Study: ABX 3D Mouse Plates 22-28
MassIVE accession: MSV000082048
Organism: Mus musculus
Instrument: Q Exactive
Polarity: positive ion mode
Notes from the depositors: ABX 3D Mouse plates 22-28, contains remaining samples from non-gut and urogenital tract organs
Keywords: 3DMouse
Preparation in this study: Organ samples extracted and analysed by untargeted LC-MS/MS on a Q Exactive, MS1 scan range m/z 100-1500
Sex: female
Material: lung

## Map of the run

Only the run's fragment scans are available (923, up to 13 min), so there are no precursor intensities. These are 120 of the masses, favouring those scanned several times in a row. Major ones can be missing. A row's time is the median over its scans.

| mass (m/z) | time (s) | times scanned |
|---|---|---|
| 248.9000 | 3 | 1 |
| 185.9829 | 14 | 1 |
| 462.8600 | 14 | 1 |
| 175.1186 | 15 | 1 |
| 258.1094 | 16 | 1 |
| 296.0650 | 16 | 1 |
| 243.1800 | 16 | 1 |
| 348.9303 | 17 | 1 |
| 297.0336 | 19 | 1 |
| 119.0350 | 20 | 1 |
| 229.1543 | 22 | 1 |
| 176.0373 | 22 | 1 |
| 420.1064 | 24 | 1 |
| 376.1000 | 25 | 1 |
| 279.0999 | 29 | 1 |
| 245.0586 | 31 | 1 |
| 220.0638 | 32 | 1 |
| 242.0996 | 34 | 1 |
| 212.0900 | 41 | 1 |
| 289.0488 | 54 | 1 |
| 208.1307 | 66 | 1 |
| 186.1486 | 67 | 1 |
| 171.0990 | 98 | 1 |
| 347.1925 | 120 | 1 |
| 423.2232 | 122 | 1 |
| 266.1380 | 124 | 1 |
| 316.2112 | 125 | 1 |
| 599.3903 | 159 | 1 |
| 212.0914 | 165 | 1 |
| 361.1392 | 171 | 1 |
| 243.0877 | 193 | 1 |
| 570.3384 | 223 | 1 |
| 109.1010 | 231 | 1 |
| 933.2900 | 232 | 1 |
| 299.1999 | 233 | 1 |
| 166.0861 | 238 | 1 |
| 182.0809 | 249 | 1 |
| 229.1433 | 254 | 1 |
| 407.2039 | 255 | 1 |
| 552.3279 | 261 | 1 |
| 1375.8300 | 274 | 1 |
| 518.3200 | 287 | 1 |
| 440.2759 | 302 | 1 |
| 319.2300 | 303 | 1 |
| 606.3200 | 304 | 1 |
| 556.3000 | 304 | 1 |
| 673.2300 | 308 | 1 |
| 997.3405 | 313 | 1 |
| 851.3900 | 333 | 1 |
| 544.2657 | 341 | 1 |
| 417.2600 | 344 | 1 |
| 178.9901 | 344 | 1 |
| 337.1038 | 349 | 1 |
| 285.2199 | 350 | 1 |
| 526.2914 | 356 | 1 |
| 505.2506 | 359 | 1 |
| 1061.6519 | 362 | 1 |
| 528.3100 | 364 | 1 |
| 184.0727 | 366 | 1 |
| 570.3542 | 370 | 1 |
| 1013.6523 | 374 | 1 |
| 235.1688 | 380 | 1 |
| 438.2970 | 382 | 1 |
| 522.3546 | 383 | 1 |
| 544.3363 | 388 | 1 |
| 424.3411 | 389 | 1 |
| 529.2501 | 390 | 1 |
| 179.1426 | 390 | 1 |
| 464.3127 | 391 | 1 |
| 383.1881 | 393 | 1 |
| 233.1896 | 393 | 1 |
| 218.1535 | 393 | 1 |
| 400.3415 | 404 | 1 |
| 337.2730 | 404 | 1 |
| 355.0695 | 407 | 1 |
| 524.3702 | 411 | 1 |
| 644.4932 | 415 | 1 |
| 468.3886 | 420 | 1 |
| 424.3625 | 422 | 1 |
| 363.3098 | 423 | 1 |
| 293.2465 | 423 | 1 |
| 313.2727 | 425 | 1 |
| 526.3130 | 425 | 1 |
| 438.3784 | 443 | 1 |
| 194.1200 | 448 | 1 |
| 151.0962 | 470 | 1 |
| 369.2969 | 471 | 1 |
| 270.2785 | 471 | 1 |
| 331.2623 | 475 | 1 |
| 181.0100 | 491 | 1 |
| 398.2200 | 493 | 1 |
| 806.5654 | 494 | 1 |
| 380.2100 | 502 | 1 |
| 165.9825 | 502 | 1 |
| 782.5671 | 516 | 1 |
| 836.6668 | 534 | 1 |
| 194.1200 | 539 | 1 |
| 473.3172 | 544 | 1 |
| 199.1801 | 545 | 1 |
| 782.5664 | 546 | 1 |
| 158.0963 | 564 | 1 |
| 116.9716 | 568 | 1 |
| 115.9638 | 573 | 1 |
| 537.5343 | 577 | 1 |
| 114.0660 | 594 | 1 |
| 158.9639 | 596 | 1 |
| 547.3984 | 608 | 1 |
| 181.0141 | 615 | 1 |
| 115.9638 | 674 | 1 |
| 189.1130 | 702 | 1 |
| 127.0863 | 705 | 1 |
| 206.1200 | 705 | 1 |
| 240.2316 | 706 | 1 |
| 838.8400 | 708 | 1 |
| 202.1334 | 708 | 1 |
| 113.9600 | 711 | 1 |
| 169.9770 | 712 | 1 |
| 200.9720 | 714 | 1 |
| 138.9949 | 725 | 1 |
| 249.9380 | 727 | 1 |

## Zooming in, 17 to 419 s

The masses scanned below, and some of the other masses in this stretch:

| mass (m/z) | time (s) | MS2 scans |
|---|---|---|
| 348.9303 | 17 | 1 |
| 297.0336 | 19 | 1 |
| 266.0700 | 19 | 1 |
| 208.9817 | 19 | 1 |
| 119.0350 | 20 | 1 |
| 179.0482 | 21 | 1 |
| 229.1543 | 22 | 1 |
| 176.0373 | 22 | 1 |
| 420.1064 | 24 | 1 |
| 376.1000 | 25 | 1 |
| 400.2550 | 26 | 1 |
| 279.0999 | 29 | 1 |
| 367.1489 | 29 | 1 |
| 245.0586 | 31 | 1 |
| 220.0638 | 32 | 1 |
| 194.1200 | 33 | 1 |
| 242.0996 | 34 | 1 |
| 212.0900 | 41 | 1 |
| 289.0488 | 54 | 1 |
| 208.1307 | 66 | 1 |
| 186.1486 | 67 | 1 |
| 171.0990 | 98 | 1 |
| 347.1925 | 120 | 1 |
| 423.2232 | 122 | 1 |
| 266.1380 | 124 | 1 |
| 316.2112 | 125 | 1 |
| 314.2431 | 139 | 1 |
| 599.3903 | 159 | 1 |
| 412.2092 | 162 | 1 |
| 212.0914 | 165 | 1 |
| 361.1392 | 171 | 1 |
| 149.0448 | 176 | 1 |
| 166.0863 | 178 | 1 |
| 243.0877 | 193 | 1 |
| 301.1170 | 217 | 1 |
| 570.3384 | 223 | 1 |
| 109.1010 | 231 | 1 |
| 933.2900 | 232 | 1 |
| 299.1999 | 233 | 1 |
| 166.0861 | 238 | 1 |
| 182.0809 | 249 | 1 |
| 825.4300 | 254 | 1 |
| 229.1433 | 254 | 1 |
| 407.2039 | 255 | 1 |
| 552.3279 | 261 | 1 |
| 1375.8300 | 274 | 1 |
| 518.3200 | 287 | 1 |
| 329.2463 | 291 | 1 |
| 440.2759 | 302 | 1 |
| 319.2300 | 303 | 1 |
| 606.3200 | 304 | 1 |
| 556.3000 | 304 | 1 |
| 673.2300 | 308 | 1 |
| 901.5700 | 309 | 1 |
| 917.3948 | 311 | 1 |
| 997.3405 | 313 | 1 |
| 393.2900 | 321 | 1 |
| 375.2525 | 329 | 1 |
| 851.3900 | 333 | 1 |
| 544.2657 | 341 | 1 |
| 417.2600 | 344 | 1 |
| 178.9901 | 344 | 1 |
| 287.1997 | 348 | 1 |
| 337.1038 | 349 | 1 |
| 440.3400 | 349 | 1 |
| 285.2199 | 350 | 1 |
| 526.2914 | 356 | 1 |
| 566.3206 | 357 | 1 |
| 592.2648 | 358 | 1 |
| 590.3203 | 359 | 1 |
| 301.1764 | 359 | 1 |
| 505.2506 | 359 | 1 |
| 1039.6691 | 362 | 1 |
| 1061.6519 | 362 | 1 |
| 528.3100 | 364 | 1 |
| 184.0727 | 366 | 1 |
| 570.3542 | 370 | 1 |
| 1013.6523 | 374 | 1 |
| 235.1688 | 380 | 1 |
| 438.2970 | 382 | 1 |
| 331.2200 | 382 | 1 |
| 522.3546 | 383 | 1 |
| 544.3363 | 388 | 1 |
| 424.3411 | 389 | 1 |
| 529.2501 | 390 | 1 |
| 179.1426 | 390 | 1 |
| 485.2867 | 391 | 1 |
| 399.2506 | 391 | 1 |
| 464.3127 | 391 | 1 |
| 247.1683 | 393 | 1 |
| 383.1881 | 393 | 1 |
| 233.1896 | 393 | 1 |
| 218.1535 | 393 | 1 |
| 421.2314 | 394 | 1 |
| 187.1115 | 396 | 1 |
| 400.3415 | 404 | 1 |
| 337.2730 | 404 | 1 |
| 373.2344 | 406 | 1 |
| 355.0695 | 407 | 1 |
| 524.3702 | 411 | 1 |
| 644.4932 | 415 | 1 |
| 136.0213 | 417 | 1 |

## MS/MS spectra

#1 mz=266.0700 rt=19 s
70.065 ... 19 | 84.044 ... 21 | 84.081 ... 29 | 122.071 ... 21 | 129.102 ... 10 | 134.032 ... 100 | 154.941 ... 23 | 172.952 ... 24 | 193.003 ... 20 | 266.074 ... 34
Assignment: Small ions: 122.071 C6H8N3+, 84.081 C5H10N+, 84.044 C4H6NO+, 70.065 C4H8N+. Possible markers: 84.081 (lysine or pipecolate immonium), 84.044 (glutamate or glutamine fragment), 70.065 (proline immonium).

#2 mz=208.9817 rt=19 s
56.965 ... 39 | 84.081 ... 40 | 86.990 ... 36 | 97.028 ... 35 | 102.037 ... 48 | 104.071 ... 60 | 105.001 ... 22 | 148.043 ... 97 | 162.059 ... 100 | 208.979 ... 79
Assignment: Unassigned.

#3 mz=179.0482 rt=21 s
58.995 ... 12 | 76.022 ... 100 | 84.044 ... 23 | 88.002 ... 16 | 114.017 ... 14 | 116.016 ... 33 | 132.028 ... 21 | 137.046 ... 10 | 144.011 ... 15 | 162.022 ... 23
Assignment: Likely Cys-gly, NC(CS)C(=O)NCC(=O)O or a close isomer (C5H10N2O3S, [M+H]+). Estimated probability 0.86. Likely class: Carboxylic acids and derivatives. A better scan would help confirm this.
Peak assignments: 58.995 C2H3S+ (loss of C3H8N2O3); 76.022 C2H6NS+ (loss of C3H5NO3); 84.044 C4H6NO+ (loss of CH5NO2S); 116.016 C4H6NOS+ (loss of CH5NO2); 144.011 C5H6NO2S+ (loss of H2O + NH3); 162.022 C5H8NO3S+ (loss of NH3)

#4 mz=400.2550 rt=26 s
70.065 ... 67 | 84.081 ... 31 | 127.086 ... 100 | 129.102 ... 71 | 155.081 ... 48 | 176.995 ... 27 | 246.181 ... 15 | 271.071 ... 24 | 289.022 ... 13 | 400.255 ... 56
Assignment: Ion C18H34N5O5+, likely [M+H]+ of C18H33N5O5; structure open. Estimated probability 0.73.
Possible structures for C18H33N5O5 [M+H]+ (probability): 0.10 CC(C)C(NC(=O)CNC(=O)C1CCCN1C(=O)C(N)CCCCN)C(=O)O; 0.05 CC(C)C(NC(=O)C(CCCCN)NC(=O)C1CCCN1C(=O)CN)C(=O)O (in silico); 0.85 something else
Peak assignments: 70.065 C4H8N+; 84.081 C5H10N+; 127.086 C6H11N2O+; 129.102 C6H13N2O+; 155.081 C7H11N2O2+; 246.181 C11H24N3O3+ (loss of C7H10N2O2); 400.255 C18H34N5O5+ precursor

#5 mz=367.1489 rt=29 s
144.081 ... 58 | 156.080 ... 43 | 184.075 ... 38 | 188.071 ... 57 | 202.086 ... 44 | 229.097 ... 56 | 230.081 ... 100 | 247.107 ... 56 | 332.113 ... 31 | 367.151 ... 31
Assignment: Ranked ion formulas (unconfirmed): C17H23N2O7+, score 0.90. If right, neutral C17H22N2O7, [M+H]+. Assuming C17H23N2O7+: assigned ions: 332.113 C17H18NO6+, 247.107 C13H15N2O3+, 230.081 C13H12NO3+, 229.097 C13H13N2O2+, 202.086 C12H12NO2+, 188.071 C11H10NO2+, 184.075 C12H10NO+, 156.080 C11H10N+, 144.081 C10H10N+. Neutral losses: H2O + NH3 to 332.113.

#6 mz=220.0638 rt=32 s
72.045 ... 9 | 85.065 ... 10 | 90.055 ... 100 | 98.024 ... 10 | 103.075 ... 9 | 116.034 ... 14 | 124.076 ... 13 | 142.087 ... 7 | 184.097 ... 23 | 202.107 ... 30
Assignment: Ranked ion formulas (unconfirmed): C8H14NO4S+, score 0.50. Small ions: 142.087 C7H12NO2+, 124.076 C7H10NO+, 116.034 C4H6NO3+, 103.075 C5H11O2+, 98.024 C4H4NO2+, 90.055 C3H8NO2+, 85.065 C5H9O+, 72.045 C3H6NO+.

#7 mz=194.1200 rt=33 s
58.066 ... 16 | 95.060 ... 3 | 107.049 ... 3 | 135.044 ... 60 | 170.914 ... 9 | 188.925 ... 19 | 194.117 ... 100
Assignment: Small ions: 58.066 C3H8N+.

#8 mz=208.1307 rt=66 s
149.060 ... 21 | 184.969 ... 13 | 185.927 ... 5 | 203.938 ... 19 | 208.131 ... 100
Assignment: Composition C10H19NNaO2+; not identified further. Another ion of the same compound would help confirm this.

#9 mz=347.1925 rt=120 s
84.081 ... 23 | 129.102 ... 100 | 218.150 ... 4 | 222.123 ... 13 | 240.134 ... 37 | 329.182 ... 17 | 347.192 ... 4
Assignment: [M+H]+ of C14H26N4O6; a weak lead is Glu-Lys-Ala, CC(NC(=O)C(CCCCN)NC(=O)C(N)CCC(=O)O)C(=O)O or something close to it. Estimated probability 0.60.
Peak assignments: 84.081 C5H10N+; 129.102 C6H13N2O+; 218.150 C9H20N3O3+ (loss of C5H7NO3); 222.123 C11H16N3O2+; 240.134 C11H18N3O3+ (loss of C3H9NO3); 329.182 C14H25N4O5+ (loss of H2O); 347.192 C14H27N4O6+ precursor

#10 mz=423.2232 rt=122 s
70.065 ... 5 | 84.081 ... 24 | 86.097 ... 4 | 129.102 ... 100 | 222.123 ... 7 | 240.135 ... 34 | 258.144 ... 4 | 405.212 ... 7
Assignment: Likely Glu-Lys-Phe, NCCCCC(NC(=O)C(N)CCC(=O)O)C(=O)NC(Cc1ccccc1)C(=O)O or a close isomer (C20H30N4O6, [M+H]+). Estimated probability 0.74. Likely class: Polypeptides.
Peak assignments: 70.065 C4H8N+; 84.081 C5H10N+; 86.097 C5H12N+; 129.102 C6H13N2O+; 222.123 C11H16N3O2+; 240.135 C11H18N3O3+ (loss of C9H13NO3); 258.144 C11H20N3O4+ (loss of C9H11NO2); 405.212 C20H29N4O5+ (loss of H2O)

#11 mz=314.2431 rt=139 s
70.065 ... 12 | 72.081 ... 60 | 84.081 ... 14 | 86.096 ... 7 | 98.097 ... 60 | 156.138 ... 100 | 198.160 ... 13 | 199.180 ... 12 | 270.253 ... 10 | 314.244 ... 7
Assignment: Tentative composition C16H32N3O3+. Estimated probability 0.66.
Peak assignments: 70.065 C4H8N+; 72.081 C4H10N+; 84.081 C5H10N+; 86.096 C5H12N+; 98.097 C6H12N+; 156.138 C9H18NO+ (loss of C7H14N2O2); 198.160 C10H20N3O+ (loss of C6H12O2); 199.180 C11H23N2O+ (loss of C5H9NO2); 270.253 C15H32N3O+ (loss of CO2); 314.244 C16H32N3O3+ precursor

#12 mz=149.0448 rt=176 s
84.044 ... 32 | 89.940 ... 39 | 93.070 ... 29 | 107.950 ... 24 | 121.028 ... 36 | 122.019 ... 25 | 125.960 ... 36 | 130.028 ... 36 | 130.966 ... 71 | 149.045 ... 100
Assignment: Small ions: 84.044 C4H6NO+. Possible markers: 84.044 (glutamate or glutamine fragment).

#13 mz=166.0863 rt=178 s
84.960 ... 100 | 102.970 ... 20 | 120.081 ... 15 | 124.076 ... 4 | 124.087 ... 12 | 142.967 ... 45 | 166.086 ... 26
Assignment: Composition C9H12NO2+; not identified further. Some main peaks are unassigned, so the spectrum may be mixed.

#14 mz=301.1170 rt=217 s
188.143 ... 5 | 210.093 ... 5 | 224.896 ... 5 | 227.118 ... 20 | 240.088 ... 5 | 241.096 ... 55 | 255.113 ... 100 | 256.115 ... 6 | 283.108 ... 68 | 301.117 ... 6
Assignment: Ion C16H17N2O4+, likely [M+H]+ of C16H16N2O4; structure open. Estimated probability 0.85.
Possible structures for C16H16N2O4 [M+H]+ (probability): 0.05 C=CC1=C(C)C(=CC2=C(C)C(=CCC(=O)O)C(=O)N2)NC1=O (in silico); 0.05 C=CC1=C(C)C(=O)NC1=CC1=C(C)C(=CCC(=O)O)C(=O)N1 (in silico); 0.90 something else
Peak assignments: 227.118 C14H15N2O+ (loss of C2H2O3); 255.113 C15H15N2O2+ (loss of CH2O2); 283.108 C16H15N2O3+ (loss of H2O); 301.117 C16H17N2O4+ precursor

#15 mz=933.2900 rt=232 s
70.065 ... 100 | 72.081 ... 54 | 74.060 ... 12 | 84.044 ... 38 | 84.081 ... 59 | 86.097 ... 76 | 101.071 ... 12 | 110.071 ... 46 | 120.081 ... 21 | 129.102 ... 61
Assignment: Small ions: 129.102 C6H13N2O+, 120.081 C8H10N+, 110.071 C5H8N3+, 101.071 C4H9N2O+, 86.097 C5H12N+, 84.081 C5H10N+, 84.044 C4H6NO+, 74.060 C3H8NO+, 72.081 C4H10N+, 70.065 C4H8N+. Possible markers: 120.081 (phenylalanine immonium), 110.071 (histidine immonium), 86.097 (leucine or isoleucine immonium).

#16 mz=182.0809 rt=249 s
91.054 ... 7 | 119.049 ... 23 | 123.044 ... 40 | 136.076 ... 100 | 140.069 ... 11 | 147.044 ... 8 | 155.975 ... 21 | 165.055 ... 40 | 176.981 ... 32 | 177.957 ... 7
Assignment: Ion C9H12NO3+, likely [M+H]+ of C9H11NO3; structure open. A better scan would help confirm this. Estimated probability 0.87.
Possible structures for C9H11NO3 [M+H]+ (probability): 0.30 Tyrosine, NC(Cc1ccc(O)cc1)C(=O)O; 0.10 2-[(2-hydroxyphenyl)methylamino]acetic acid, O=C(O)CNCc1ccccc1O; 0.09 o-Tyrosine, NC(Cc1ccccc1O)C(=O)O; 0.51 something else
Peak assignments: 91.054 C7H7+ (loss of C2H5NO3); 119.049 C8H7O+ (loss of CH5NO2); 123.044 C7H7O2+ (loss of C2H5NO); 136.076 C8H10NO+ (loss of CH2O2); 147.044 C9H7O2+ (loss of H2O + NH3); 165.055 C9H9O3+ (loss of NH3)

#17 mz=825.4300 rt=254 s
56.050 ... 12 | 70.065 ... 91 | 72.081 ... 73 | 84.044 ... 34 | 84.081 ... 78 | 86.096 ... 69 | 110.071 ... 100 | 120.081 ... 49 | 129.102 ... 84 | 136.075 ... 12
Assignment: Small ions: 136.075 C8H10NO+, 129.102 C6H13N2O+, 120.081 C8H10N+, 110.071 C5H8N3+, 86.096 C5H12N+, 84.081 C5H10N+, 84.044 C4H6NO+, 72.081 C4H10N+, 70.065 C4H8N+, 56.050 C3H6N+. Possible markers: 120.081 (phenylalanine immonium), 110.071 (histidine immonium), 86.096 (leucine or isoleucine immonium).

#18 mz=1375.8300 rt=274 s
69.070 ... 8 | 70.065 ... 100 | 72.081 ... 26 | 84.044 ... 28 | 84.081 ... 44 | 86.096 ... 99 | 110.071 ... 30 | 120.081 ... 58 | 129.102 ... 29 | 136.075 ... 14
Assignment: Small ions: 136.075 C8H10NO+, 129.102 C6H13N2O+, 120.081 C8H10N+, 110.071 C5H8N3+, 86.096 C5H12N+, 84.081 C5H10N+, 84.044 C4H6NO+, 72.081 C4H10N+, 70.065 C4H8N+, 69.070 C5H9+. Possible markers: 120.081 (phenylalanine immonium), 110.071 (histidine immonium), 86.096 (leucine or isoleucine immonium).

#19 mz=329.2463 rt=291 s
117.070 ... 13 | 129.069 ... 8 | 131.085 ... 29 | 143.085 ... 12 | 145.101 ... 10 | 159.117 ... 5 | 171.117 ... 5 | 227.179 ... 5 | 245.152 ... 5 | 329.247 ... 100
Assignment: Likely the lipid FA 22:5;O (C22H34O3, [M+H-H2O]+). Estimated probability 0.77.
Peak assignments: 117.070 C9H9+; 129.069 C10H9+; 131.085 C10H11+ (loss of C12H22O2); 143.085 C11H11+ (loss of C11H22O2); 145.101 C11H13+ (loss of C11H20O2); 159.117 C12H15+ (loss of C10H18O2); 171.117 C13H15+ (loss of C9H18O2); 227.179 C17H23+ (loss of C5H10O2); 329.247 C22H33O2+ precursor

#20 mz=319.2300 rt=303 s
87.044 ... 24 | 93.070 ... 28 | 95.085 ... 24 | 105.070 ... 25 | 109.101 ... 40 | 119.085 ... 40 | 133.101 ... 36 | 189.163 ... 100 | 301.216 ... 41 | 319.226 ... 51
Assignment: Small ions: 119.085 C9H11+, 109.101 C8H13+, 105.070 C8H9+, 95.085 C7H11+, 93.070 C7H9+, 87.044 C4H7O2+.

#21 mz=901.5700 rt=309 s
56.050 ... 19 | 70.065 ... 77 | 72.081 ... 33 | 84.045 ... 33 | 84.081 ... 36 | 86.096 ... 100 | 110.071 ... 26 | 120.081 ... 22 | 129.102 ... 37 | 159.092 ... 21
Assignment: Small ions: 159.092 C10H11N2+, 129.102 C6H13N2O+, 120.081 C8H10N+, 110.071 C5H8N3+, 86.096 C5H12N+, 84.081 C5H10N+, 84.045 C4H6NO+, 72.081 C4H10N+, 70.065 C4H8N+, 56.050 C3H6N+. Possible markers: 159.092 (tryptophan immonium), 120.081 (phenylalanine immonium), 110.071 (histidine immonium).

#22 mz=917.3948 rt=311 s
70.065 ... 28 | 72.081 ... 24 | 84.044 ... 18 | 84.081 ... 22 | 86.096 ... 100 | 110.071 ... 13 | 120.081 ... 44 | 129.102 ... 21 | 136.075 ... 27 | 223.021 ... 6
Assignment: Small ions: 136.075 C8H10NO+, 129.102 C6H13N2O+, 120.081 C8H10N+, 110.071 C5H8N3+, 86.096 C5H12N+, 84.081 C5H10N+, 84.044 C4H6NO+, 72.081 C4H10N+, 70.065 C4H8N+. Possible markers: 136.075 (tyrosine immonium), 120.081 (phenylalanine immonium), 86.096 (leucine or isoleucine immonium).

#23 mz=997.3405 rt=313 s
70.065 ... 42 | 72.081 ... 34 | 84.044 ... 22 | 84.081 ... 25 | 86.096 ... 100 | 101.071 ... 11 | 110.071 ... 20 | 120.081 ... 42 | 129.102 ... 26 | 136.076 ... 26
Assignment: Small ions: 136.076 C8H10NO+, 129.102 C6H13N2O+, 120.081 C8H10N+, 110.071 C5H8N3+, 101.071 C4H9N2O+, 86.096 C5H12N+, 84.081 C5H10N+, 84.044 C4H6NO+, 72.081 C4H10N+, 70.065 C4H8N+. Possible markers: 136.076 (tyrosine immonium), 120.081 (phenylalanine immonium), 110.071 (histidine immonium).

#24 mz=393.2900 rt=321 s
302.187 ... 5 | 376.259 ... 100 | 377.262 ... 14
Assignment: Tentative composition C26H37N2O+. A better scan would help confirm this.

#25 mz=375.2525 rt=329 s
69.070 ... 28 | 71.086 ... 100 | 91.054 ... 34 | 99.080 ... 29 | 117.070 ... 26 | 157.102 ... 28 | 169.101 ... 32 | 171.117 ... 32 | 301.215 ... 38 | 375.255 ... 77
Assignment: Tentative composition C23H35O4+. Estimated probability 0.76.
Peak assignments: 69.070 C5H9+; 71.086 C5H11+; 91.054 C7H7+; 99.080 C6H11O+; 117.070 C9H9+; 157.102 C12H13+; 169.101 C13H13+; 171.117 C13H15+; 301.215 C20H29O2+ (loss of C3H6O2); 375.255 C23H35O4+ precursor

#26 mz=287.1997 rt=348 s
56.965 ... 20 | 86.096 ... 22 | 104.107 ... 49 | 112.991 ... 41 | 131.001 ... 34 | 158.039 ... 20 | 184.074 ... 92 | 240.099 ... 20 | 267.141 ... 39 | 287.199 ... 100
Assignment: Small ions: 86.096 C5H12N+.

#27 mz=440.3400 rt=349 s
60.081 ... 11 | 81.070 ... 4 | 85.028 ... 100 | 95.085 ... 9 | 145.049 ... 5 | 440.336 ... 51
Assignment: Small ions: 95.085 C7H11+, 85.028 C4H5O2+, 60.081 C3H10N+. Possible markers: 85.028 (the acylcarnitine marker).

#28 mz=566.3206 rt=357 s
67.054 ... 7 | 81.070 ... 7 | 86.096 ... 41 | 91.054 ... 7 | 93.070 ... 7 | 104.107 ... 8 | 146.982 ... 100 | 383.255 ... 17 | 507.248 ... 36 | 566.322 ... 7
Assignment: Ion C28H50NNaO7P+, likely [M+Na]+ of C28H50NO7P; structure open. Estimated probability 0.98. Likely class: Glycerophospholipids.
Peak assignments: 67.054 C5H7+; 81.070 C6H9+; 86.096 C5H12N+; 91.054 C7H7+; 93.070 C7H9+; 104.107 C5H14NO+; 146.982 C2H5NaO4P+; 507.248 C25H41NaO7P+ (loss of C3H9N); 566.322 C28H50NNaO7P+ precursor

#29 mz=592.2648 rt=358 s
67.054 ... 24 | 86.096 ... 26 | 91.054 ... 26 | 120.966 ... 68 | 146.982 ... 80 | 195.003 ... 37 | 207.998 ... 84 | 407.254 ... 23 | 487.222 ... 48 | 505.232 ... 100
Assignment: A weak lead: LPS 22:6, C28H44NO9P, [M+Na]+. Another ion of the same compound would help confirm this. Estimated probability 0.59.
Peak assignments: 67.054 C5H7+; 86.096 C5H12N+; 91.054 C7H7+; 146.982 C2H5NaO4P+; 195.003 C3H9NaO6P+; 207.998 C3H8NNaO6P+; 487.222 C25H37NaO6P+ (loss of C3H7NO3); 505.232 C25H39NaO7P+ (loss of C3H5NO2)

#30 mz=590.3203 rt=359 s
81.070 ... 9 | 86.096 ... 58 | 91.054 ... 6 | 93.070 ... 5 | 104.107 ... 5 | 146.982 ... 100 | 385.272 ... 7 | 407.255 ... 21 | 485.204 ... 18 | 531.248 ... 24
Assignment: A weak lead: LPC 22:6, C30H50NO7P, [M+Na]+. Estimated probability 0.58.
Peak assignments: 81.070 C6H9+; 86.096 C5H12N+; 91.054 C7H7+; 93.070 C7H9+; 104.107 C5H14NO+; 146.982 C2H5NaO4P+; 531.248 C27H41NaO7P+ (loss of C3H9N)

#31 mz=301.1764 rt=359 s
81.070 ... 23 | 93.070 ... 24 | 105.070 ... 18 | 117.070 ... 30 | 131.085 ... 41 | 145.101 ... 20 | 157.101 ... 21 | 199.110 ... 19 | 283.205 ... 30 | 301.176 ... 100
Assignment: Tentative composition C17H26NaO3+. Estimated probability 0.60.
Peak assignments: 81.070 C6H9+; 93.070 C7H9+; 105.070 C8H9+ (loss of C9H17NaO3); 117.070 C9H9+ (loss of C8H17NaO3); 131.085 C10H11+ (loss of C7H15NaO3); 145.101 C11H13+ (loss of C6H13NaO3); 157.101 C12H13+; 301.176 C17H26NaO3+ precursor

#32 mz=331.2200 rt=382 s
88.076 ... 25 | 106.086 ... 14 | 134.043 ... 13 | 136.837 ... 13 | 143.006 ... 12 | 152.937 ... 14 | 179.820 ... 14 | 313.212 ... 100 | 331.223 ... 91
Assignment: Small ions: 106.086 C4H12NO2+, 88.076 C4H10NO+.

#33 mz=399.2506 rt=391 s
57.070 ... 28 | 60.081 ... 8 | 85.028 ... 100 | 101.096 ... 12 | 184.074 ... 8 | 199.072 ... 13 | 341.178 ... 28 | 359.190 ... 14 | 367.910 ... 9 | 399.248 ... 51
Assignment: [M+H]+ of C18H39O7P, probably Tri(butoxyethyl)phosphate, CCCCOCCOP(=O)(OCCOCCCC)OCCOCCCC. Estimated probability 0.88. Likely class: Organic phosphoric acids and derivatives. A better scan would help confirm this.
Possible structures for C18H39O7P [M+H]+ (probability): 0.88 Tri(butoxyethyl)phosphate, CCCCOCCOP(=O)(OCCOCCCC)OCCOCCCC; 0.12 something else
Peak assignments: 57.070 C4H9+ from *CCCC; 85.028 C4H5O2+; 101.096 C6H13O+ from *CCOCCCC; 199.072 C6H16O5P+; 399.248 C18H40O7P+ precursor

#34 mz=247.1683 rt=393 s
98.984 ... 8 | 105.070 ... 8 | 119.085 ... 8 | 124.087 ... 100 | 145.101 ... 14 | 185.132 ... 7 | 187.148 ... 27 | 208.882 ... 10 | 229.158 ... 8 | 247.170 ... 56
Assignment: Tentative composition C16H23O2+.

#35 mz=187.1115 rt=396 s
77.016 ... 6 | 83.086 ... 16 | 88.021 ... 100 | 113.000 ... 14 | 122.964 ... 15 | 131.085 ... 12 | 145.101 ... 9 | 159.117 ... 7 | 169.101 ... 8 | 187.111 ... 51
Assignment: Composition C13H15O+; not identified further. A better scan would help confirm this.

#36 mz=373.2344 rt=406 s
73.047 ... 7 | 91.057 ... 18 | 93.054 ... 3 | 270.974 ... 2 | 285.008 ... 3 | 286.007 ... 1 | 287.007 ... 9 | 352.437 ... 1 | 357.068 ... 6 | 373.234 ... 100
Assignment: Tentative composition C21H34NaO4+. A better scan would help confirm this.

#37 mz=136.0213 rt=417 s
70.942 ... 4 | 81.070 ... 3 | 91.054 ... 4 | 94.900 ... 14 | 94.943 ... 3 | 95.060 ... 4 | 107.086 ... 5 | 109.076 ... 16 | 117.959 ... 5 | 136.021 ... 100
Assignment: Likely inorganic or metal-containing ion. A better scan would help confirm this. Estimated probability 0.78.

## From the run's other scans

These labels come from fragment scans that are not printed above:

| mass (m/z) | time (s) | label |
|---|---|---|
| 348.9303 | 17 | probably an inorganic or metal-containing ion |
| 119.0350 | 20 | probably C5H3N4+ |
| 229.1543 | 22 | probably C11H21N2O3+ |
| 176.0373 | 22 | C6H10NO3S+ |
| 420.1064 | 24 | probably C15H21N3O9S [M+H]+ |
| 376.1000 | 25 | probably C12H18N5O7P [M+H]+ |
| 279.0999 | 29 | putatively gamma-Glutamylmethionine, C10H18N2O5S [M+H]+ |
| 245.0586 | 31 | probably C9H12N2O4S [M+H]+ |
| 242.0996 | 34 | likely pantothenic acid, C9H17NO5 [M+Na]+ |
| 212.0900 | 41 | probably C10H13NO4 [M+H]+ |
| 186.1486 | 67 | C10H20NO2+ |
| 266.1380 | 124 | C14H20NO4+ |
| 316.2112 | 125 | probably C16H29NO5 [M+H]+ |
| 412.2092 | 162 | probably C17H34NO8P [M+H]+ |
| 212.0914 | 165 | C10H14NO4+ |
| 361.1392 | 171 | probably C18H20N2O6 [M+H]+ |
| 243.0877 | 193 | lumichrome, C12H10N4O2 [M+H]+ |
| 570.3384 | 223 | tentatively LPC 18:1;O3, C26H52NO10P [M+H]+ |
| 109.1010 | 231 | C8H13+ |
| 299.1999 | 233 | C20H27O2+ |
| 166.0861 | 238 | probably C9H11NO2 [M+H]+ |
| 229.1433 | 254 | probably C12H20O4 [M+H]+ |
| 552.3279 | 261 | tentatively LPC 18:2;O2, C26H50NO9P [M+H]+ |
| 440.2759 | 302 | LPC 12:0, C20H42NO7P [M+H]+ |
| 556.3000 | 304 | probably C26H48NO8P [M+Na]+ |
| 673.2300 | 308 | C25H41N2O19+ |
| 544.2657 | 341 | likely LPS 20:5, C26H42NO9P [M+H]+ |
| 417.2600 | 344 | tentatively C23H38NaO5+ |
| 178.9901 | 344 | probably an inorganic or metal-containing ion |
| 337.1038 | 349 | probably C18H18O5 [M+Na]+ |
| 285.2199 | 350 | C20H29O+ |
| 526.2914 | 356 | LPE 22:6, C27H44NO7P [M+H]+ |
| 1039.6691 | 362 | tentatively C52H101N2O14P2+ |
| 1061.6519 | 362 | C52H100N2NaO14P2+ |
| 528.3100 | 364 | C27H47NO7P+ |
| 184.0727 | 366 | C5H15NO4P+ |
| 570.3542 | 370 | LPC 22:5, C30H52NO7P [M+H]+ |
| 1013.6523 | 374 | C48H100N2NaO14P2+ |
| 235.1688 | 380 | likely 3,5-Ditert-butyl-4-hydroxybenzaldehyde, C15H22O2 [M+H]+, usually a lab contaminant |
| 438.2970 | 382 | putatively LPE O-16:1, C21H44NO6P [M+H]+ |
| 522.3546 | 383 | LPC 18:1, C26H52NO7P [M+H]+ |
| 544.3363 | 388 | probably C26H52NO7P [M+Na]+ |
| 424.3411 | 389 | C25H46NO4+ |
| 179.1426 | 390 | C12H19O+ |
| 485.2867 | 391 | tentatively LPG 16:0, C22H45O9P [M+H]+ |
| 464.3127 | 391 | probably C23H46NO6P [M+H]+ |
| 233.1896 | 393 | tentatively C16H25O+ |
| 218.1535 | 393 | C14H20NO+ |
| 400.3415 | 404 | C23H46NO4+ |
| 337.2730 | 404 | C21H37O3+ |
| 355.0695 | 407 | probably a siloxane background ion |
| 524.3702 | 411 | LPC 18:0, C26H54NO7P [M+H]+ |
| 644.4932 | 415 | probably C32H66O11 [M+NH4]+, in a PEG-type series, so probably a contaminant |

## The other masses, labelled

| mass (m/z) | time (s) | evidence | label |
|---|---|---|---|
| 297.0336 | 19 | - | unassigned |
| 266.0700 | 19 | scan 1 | unassigned |
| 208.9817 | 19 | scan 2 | unassigned |
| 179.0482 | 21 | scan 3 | likely Cys-gly or an isomer, C5H10N2O3S [M+H]+ |
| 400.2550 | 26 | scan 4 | probably C18H33N5O5 [M+H]+ |
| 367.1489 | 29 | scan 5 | unassigned |
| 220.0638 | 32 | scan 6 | unassigned |
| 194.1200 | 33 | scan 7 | unassigned |
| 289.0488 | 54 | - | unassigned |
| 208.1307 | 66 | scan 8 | probably C10H19NNaO2+ |
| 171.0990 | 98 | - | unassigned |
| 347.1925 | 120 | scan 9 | tentatively Glu-Lys-Ala or an isomer, C14H26N4O6 [M+H]+ |
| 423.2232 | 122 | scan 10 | likely Glu-Lys-Phe or an isomer, C20H30N4O6 [M+H]+ |
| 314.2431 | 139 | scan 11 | tentatively C16H32N3O3+ |
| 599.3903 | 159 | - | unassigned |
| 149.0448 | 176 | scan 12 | unassigned |
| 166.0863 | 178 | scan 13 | probably C9H12NO2+ (the spectrum may be mixed) |
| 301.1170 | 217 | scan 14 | probably C16H16N2O4 [M+H]+ |
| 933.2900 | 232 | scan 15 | unassigned |
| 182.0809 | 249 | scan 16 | probably C9H11NO3 [M+H]+ |
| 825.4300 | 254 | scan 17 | unassigned |
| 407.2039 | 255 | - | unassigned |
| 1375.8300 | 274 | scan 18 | unassigned |
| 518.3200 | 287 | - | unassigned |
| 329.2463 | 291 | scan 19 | likely FA 22:5;O, C22H34O3 [M+H-H2O]+ |
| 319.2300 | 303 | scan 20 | unassigned |
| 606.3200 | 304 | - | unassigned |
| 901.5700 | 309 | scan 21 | unassigned |
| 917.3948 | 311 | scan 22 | unassigned |
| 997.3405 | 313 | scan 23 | unassigned |
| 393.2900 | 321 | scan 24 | tentatively C26H37N2O+ |
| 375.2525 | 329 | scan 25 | tentatively C23H35O4+ |
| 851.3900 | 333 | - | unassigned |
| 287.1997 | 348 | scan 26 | unassigned |
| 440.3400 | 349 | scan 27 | unassigned |
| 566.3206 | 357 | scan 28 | probably C28H50NO7P [M+Na]+ |
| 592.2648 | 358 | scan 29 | tentatively LPS 22:6, C28H44NO9P [M+Na]+ |
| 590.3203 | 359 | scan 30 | tentatively LPC 22:6, C30H50NO7P [M+Na]+ |
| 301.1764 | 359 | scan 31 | tentatively C17H26NaO3+ |
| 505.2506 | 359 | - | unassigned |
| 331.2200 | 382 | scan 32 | unassigned |
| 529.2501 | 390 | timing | probably [M+2Na-H]+ of the molecule that gives 485.2867 (tentatively LPG 16:0) |
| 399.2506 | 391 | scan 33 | likely Tri(butoxyethyl)phosphate, C18H39O7P [M+H]+, usually a lab contaminant |
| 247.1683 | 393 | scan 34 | tentatively C16H23O2+ |
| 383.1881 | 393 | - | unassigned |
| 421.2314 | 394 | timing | probably [M+Na]+ of the molecule that gives 399.2506 (likely Tri(butoxyethyl)phosphate), usually a lab contaminant |
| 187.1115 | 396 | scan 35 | probably C13H15O+ |
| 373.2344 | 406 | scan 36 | tentatively C21H34NaO4+ |
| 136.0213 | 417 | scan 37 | probably an inorganic or metal-containing ion |

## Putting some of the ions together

- At 391 s, 2 masses probably come from one molecule, tentatively LPG 16:0 (C22H45O9P): 485.2867 [M+H]+ and 529.2501 [M+2Na-H]+.
- At 391 s, 2 masses probably come from one molecule, likely Tri(butoxyethyl)phosphate (C18H39O7P), usually a lab contaminant: 399.2506 [M+H]+ and 421.2314 [M+Na]+.